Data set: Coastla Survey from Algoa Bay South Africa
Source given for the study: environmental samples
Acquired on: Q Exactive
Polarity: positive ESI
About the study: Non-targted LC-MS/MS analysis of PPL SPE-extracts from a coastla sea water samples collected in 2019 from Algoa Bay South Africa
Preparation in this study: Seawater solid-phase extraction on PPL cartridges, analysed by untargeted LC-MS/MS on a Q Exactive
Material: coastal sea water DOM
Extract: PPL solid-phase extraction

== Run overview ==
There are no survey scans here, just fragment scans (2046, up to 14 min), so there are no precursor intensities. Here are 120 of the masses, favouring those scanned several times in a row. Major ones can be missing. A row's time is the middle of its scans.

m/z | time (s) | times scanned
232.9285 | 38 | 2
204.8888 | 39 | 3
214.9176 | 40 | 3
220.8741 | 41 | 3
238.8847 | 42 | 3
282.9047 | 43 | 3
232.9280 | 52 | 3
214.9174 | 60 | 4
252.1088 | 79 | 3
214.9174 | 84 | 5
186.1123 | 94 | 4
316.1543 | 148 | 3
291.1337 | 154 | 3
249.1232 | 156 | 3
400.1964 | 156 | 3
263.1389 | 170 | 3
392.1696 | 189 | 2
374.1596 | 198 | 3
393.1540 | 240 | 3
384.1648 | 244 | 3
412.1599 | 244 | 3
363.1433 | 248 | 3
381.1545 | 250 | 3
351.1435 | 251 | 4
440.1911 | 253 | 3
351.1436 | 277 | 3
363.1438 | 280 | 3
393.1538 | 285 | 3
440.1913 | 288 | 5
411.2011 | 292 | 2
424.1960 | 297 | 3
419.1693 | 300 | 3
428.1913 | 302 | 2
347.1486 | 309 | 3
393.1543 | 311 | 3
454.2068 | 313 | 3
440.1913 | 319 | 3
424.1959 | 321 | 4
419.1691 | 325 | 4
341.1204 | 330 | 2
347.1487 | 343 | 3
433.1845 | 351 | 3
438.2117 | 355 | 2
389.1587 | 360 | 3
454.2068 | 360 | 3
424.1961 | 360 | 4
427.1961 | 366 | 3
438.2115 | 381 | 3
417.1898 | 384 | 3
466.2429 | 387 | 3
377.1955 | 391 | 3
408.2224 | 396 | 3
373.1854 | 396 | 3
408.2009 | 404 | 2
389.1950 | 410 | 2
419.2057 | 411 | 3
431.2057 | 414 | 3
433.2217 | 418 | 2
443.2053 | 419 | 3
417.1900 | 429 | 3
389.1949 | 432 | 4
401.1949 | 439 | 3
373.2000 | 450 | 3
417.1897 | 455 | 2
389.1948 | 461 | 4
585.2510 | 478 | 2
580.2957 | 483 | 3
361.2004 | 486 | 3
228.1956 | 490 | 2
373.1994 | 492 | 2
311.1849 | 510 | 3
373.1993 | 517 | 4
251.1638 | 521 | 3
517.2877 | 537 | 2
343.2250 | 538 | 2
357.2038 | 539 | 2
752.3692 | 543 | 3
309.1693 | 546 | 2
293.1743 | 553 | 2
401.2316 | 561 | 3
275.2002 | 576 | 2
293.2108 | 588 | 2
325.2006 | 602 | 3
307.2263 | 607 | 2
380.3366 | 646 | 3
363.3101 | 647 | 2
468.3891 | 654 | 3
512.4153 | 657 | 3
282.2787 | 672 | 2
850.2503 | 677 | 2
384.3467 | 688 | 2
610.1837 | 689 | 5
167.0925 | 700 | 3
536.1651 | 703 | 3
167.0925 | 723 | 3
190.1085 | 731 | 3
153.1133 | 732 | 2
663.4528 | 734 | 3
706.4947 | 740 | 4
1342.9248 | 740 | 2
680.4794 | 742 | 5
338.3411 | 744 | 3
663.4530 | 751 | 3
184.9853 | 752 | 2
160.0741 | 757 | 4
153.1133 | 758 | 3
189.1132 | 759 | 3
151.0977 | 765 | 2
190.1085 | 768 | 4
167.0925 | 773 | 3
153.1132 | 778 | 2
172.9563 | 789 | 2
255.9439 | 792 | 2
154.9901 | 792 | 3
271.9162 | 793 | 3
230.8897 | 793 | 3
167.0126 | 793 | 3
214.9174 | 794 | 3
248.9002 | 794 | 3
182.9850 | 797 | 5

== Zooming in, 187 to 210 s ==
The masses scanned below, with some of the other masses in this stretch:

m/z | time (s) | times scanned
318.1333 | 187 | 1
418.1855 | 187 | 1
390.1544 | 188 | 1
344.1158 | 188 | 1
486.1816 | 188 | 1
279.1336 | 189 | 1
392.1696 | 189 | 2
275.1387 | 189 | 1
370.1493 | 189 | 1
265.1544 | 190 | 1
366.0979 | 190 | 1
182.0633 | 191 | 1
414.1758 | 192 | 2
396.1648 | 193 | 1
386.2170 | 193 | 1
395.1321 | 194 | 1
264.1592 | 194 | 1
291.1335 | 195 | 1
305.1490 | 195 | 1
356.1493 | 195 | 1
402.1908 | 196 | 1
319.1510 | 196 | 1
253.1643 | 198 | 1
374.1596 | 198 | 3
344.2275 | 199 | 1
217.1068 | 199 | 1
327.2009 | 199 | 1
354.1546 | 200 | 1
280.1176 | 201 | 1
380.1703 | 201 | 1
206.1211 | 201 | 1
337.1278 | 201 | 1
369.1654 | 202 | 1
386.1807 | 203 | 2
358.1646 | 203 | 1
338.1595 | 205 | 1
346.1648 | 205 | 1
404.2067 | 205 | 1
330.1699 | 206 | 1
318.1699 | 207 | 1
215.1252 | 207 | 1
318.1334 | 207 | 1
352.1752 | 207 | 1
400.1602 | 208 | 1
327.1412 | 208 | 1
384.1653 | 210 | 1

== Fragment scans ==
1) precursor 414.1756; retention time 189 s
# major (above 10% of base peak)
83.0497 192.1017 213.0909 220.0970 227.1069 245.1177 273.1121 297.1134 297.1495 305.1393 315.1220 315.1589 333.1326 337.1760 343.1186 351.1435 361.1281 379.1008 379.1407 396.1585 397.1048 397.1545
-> Fragment formulas: 361.1281 C19H21O7+, 83.0497 C5H7O+. Composition C19H28NO9+; not identified further. Estimated probability 1.00.

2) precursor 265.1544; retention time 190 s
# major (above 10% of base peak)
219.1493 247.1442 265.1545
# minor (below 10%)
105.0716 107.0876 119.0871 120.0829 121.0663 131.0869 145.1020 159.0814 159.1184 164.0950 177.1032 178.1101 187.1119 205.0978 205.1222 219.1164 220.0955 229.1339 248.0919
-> Assigned ions: 247.1442 C14H19N2O2+, 219.1493 C13H19N2O+. C14H21N2O3+; most likely C14H20N2O3 as [M+H]+. No structure assigned. Estimated probability 0.94.

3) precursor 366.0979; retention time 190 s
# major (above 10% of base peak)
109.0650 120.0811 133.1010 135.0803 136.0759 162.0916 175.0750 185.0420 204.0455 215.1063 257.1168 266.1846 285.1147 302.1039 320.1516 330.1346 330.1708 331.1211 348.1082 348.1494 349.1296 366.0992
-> Assigned ions: 204.0455 C9H11NNaOS+, 133.1010 C10H13+. Best ion formula, uncertain: C15H21NNaO6S+. Estimated probability 0.68.
Possible structures for C15H21NO6S [M+Na]+ (probability):
  Desulfogluconasturtiin, OCC1OC(SC(CCc2ccccc2)=NO)C(O)C(O)C1O, p=0.29
  other, p=0.71

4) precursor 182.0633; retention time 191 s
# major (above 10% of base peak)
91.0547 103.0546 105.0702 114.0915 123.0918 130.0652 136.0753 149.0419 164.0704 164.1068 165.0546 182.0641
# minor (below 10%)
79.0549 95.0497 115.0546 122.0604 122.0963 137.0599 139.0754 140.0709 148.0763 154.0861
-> Peaks explained: 130.0652 C9H8N+, 105.0702 C8H9+, 103.0546 C8H7+, 91.0547 C7H7+. Tentatively N-hydroxy-3-phenylpropanethioamide, ONC(=S)CCc1ccccc1 (C9H11NOS, [M+H]+). Estimated probability 0.67.
Possible structures for C9H11NOS [M+H]+ (probability):
  N-hydroxy-3-phenylpropanethioamide, ONC(=S)CCc1ccccc1, p=0.67
  other, p=0.33

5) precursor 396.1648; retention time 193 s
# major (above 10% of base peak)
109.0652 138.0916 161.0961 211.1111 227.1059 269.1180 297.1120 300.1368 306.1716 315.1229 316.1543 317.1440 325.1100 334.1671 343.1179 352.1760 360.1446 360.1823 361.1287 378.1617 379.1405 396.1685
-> Assigned ions: 379.1405 C19H23O8+, 361.1287 C19H21O7+. Composition C19H26NO8+; not identified further. Estimated probability 1.00.

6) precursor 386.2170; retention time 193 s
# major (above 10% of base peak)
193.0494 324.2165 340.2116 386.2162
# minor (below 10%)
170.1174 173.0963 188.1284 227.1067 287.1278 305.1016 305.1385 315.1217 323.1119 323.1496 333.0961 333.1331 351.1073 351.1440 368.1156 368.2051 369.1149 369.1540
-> Best ion formula, uncertain: C19H32NO7+. The call may need more than this one scan. Estimated probability 0.74.

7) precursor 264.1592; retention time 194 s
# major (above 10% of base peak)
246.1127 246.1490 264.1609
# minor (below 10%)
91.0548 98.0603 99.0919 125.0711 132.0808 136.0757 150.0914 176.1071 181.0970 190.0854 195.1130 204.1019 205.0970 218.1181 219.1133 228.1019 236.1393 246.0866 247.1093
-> Fragment formulas: 246.1490 C15H20NO2+, 218.1181 C13H16NO2+, 176.1071 C11H14NO+, 150.0914 C9H12NO+, 132.0808 C9H10N+, 98.0603 C5H8NO+. C15H22NO3+; most likely C15H21NO3 as [M+H]+. No structure assigned. Estimated probability 0.76.

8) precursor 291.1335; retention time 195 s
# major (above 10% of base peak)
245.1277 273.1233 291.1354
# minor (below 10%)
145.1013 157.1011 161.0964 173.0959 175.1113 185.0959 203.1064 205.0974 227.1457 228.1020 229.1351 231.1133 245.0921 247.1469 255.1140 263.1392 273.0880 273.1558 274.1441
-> Peaks explained: 273.1233 C15H17N2O3+, 231.1133 C13H15N2O2+. C15H19N2O4+; most likely C15H18N2O4 as [M+H]+. No structure assigned. Estimated probability 0.72.

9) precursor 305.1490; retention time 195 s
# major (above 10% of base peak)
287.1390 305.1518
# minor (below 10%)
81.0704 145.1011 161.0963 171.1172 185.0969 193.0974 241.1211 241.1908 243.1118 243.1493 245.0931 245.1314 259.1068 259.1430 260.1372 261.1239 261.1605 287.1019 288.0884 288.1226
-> Assigned ions: 288.1226 C16H18NO4+, 287.1390 C16H19N2O3+, 261.1605 C15H21N2O2+, 261.1239 C14H17N2O3+, 245.0931 C13H13N2O3+, 193.0974 C10H13N2O2+. Best ion formula, uncertain: C16H21N2O4+. Estimated probability 0.84.

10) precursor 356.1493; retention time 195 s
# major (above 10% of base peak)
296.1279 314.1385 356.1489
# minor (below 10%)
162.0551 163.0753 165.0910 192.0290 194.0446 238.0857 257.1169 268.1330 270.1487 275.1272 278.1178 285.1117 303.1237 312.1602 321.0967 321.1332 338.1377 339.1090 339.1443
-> Composition C20H22NO5+; not identified further. Another ion of the same compound would help confirm this. Estimated probability 0.91.

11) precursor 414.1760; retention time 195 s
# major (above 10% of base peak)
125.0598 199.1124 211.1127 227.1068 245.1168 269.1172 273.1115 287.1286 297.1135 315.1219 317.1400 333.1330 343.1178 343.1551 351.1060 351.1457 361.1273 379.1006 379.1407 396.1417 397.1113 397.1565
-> Assigned product ions: 343.1178 C19H19O6+, 333.1330 C18H21O6+, 269.1172 C17H17O3+. C19H28NO9+; most likely C19H24O9 as [M+NH4]+. No structure assigned. Estimated probability 0.97.

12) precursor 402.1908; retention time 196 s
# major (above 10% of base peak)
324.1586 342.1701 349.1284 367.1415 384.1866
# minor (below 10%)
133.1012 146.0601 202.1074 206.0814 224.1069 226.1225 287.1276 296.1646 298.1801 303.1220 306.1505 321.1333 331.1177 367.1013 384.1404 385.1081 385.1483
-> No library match. Ranked ion formulas (unconfirmed): C22H28NO6+ 0.63. If C22H28NO6+: peaks explained: 342.1701 C20H24NO4+, 331.1177 C18H19O6+, 321.1333 C17H21O6+, 296.1646 C19H22NO2+, 224.1069 C15H14NO+, 202.1074 C9H16NO4+. Mass differences fit C2H4O2 to 342.1701.

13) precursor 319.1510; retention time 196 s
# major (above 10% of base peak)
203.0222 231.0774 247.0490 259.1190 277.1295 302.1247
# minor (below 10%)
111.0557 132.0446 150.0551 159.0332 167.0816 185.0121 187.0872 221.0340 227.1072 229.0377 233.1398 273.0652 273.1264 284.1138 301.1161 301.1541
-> Assigned product ions: 302.1247 C14H16N5O3+, 277.1295 C13H17N4O3+, 259.1190 C13H15N4O2+, 231.0774 C12H11N2O3+. Best ion formula, uncertain: C14H19N6O3+. Estimated probability 0.77.

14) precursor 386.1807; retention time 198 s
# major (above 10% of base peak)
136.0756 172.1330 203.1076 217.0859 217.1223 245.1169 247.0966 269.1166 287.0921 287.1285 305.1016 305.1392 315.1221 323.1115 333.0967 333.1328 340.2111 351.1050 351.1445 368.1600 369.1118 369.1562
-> Peaks explained: 351.1445 C18H23O7+, 172.1330 C9H18NO2+. Composition C18H28NO8+; not identified further. Estimated probability 1.00.

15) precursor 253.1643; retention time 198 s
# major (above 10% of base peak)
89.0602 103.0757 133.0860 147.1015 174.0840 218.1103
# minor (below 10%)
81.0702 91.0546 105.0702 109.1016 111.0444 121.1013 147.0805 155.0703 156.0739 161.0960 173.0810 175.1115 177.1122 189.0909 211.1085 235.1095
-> Assigned product ions: 147.1015 C7H15O3+, 133.0860 C6H13O3+, 103.0757 C5H11O2+, 89.0602 C4H9O2+. Tentatively 2,5,8,11,14-Pentaoxahexadecan-16-ol, COCCOCCOCCOCCOCCO or a related isomer (C11H24O6, [M+H]+). Estimated probability 0.52. Likely class: Organooxygen compounds.
Possible structures for C11H24O6 [M+H]+ (probability):
  2,5,8,11,14-Pentaoxahexadecan-16-ol, COCCOCCOCCOCCOCCO, p=0.39
  other, p=0.61

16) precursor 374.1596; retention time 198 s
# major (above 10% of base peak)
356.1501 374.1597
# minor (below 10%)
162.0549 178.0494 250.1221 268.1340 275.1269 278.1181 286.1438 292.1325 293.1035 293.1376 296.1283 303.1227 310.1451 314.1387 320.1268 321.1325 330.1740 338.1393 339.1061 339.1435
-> Fragment formulas: 356.1501 C20H22NO5+, 296.1283 C18H18NO3+. C20H24NO6+; most likely C20H23NO6 as [M+H]+. No structure assigned. Estimated probability 0.81.

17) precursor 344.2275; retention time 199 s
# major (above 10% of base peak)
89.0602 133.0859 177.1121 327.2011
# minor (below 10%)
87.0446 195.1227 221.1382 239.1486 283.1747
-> Assigned product ions: 133.0859 C6H13O3+, 89.0602 C4H9O2+. [M+NH4]+ of C14H30O8: heptaethylene glycol, OCCOCCOCCOCCOCCOCCOCCO. Estimated probability 0.96.
Possible structures for C14H30O8 [M+NH4]+ (probability):
  heptaethylene glycol, OCCOCCOCCOCCOCCOCCOCCO, p=0.96
  other, p=0.04

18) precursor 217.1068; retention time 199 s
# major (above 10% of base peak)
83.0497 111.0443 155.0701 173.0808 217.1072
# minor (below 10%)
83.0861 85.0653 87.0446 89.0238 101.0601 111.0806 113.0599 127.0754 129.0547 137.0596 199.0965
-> Assigned product ions: 155.0701 C8H11O3+, 111.0443 C6H7O2+, 83.0497 C5H7O+. C10H17O5+; most likely C10H16O5 as [M+H]+. No structure assigned. Estimated probability 0.88.

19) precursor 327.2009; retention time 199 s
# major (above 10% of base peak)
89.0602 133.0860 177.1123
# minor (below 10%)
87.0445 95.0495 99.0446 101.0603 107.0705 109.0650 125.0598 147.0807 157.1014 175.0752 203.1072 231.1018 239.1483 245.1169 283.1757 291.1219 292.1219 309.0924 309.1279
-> Appears at about the same time as scan 17, and together they fit one molecule, C14H30O8, as [M+NH4]+ there and [M+H]+ here. So this ion is probably C14H31O8+.

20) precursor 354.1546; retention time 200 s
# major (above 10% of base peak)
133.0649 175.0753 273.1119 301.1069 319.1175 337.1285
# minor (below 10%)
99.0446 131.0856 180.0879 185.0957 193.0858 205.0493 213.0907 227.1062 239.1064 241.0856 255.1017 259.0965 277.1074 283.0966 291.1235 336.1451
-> Fragments: 319.1175 C17H19O6+, 301.1069 C17H17O5+, 175.0753 C11H11O2+. Composition C17H24NO7+; not identified further. Estimated probability 1.00.

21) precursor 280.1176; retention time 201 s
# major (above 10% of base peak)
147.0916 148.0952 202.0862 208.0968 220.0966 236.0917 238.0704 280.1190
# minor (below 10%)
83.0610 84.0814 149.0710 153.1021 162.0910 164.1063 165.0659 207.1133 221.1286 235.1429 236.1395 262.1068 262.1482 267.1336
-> Fragments: 236.0917 C12H14NO4+, 220.0966 C12H14NO3+, 208.0968 C11H14NO3+, 202.0862 C12H12NO2+. Composition C14H18NO5+; not identified further. Estimated probability 0.91.

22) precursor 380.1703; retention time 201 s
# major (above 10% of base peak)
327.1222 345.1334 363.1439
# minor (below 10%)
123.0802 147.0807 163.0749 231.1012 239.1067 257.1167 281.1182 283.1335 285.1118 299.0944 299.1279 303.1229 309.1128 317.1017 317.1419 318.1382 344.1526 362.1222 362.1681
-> Assigned ions: 363.1439 C19H23O7+, 345.1334 C19H21O6+. C19H26NO7+; most likely C19H22O7 as [M+NH4]+. No structure assigned. Estimated probability 0.97.
Possible structures for C19H22O7 [M+NH4]+ (probability):
  Nagilactone C, CC(C)c1oc(=O)cc2c1C(O)C1OC(=O)C3(C)C(O)C4OC4C2(C)C13, p=0.10
  other, p=0.90

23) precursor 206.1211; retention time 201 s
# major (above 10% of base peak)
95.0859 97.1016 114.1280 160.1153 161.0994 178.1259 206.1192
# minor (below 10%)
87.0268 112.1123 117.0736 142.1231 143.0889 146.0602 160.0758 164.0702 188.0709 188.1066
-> Assigned ions: 178.1259 C8H20NOS+, 114.1280 C7H16N+. C9H20NO2S+; most likely C9H19NO2S as [M+H]+. No structure assigned. Estimated probability 0.81.

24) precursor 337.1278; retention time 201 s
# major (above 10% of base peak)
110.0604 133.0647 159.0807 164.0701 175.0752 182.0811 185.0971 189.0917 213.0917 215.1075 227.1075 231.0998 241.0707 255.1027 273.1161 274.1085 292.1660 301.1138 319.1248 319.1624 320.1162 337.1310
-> Peaks explained: 175.0752 C11H11O2+, 133.0647 C9H9O+. C17H21O7+; most likely C17H20O7 as [M+H]+. No structure assigned. Estimated probability 0.76.
Possible structures for C17H20O7 [M+H]+ (probability):
  3-epi-Dihydroscandenolide, CC(=O)OC1CC2OC2(C)CC2OC(=O)C(C)C2C2C=C1C(=O)O2, p=0.18
  CC(=O)OC1CCC2C(=O)OC3C4=C(C)C(=O)OC4(O)CC1C23C, p=0.05
  other, p=0.77

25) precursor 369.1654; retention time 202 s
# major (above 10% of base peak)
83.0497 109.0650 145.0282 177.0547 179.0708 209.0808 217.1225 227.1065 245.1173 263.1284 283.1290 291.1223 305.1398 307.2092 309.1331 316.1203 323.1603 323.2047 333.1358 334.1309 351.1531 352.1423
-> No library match. No formula scored well. Mass differences fit CH2O2 to 323.1603. Fragments with one fitting formula: 109.0650 C7H9O+, 83.0497 C5H7O+.

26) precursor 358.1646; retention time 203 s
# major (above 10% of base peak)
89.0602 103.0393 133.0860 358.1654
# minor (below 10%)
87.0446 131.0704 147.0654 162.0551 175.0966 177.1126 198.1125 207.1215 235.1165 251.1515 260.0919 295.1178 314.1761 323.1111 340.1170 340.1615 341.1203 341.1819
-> Assigned product ions: 260.0919 C14H14NO4+, 162.0551 C9H8NO2+, 147.0654 C6H11O4+, 131.0704 C6H11O3+, 103.0393 C4H7O3+, 87.0446 C4H7O2+. Level 4: C20H24NO5+.

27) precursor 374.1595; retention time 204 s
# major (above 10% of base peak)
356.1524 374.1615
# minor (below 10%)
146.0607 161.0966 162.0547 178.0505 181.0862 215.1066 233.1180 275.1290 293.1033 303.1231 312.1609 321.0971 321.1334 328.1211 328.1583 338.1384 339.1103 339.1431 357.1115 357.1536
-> C20H24NO6+; most likely C20H23NO6 as [M+H]+. No structure assigned. A better scan would help confirm this. Estimated probability 0.77.

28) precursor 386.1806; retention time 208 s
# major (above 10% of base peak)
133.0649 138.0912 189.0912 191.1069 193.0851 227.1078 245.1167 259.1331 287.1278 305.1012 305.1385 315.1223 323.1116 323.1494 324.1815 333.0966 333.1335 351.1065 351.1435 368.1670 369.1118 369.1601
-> Assigned ions: 351.1435 C18H23O7+, 333.1335 C18H21O6+. Composition C18H28NO8+; not identified further. Estimated probability 1.00.

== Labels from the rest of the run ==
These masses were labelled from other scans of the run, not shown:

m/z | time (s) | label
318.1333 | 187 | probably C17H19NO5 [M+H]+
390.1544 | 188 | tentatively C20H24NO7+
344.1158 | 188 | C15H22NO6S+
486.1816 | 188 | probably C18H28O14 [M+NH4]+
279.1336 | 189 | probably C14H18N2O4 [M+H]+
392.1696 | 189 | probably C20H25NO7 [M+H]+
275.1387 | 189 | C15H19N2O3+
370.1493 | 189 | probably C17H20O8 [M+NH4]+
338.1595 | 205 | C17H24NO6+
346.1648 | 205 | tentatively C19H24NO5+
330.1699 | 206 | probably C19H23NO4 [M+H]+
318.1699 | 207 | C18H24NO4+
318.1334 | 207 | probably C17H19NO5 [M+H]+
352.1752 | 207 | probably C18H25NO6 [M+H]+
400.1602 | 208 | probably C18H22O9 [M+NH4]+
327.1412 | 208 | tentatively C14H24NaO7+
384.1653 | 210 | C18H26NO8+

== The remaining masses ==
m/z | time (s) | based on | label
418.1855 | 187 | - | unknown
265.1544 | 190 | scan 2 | probably C14H20N2O3 [M+H]+
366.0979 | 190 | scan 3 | tentatively C15H21NNaO6S+
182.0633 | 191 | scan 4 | tentatively N-hydroxy-3-phenylpropanethioamide, C9H11NOS [M+H]+
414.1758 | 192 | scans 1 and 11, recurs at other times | probably C19H24O9 [M+NH4]+ (perhaps background, or a peak's tail)
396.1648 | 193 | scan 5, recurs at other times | C19H26NO8+ (perhaps background, or a peak's tail)
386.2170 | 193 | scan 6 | tentatively C19H32NO7+
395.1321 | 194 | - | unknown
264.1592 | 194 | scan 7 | probably C15H21NO3 [M+H]+
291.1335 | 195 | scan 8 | probably C15H18N2O4 [M+H]+
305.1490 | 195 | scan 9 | tentatively C16H21N2O4+
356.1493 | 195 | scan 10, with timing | probably [M+H-H2O]+ of the molecule that gives 374.1596 (C20H23NO6)
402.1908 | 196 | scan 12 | unknown
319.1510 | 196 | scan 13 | tentatively C14H19N6O3+
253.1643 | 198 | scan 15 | tentatively 2,5,8,11,14-Pentaoxahexadecan-16-ol or an isomer, C11H24O6 [M+H]+, usually a lab contaminant
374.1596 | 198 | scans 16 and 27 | probably C20H23NO6 [M+H]+
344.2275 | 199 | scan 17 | heptaethylene glycol, C14H30O8 [M+NH4]+, usually a lab contaminant
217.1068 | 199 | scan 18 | probably C10H16O5 [M+H]+
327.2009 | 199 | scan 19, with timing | probably [M+H]+ of the molecule that gives 344.2275 (heptaethylene glycol), usually a lab contaminant
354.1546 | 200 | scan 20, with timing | probably [M+NH4]+ of the molecule that gives 337.1278 (C17H20O7)
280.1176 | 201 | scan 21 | C14H18NO5+
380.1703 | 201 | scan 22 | probably C19H22O7 [M+NH4]+
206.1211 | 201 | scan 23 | probably C9H19NO2S [M+H]+
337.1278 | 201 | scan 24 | probably C17H20O7 [M+H]+
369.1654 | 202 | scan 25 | unknown
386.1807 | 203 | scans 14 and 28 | C18H28NO8+
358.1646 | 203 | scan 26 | C20H24NO5+
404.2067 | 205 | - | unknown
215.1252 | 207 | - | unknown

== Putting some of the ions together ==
- At 198 s, 2 masses probably come from one molecule, C20H23NO6: 374.1596 [M+H]+ and 356.1493 [M+H-H2O]+.
- At 199 s, 2 masses probably come from one molecule, heptaethylene glycol (C14H30O8), usually a lab contaminant: 344.2275 [M+NH4]+ and 327.2009 [M+H]+.
- At 201 s, 2 masses probably come from one molecule, C17H20O7: 337.1278 [M+H]+ and 354.1546 [M+NH4]+.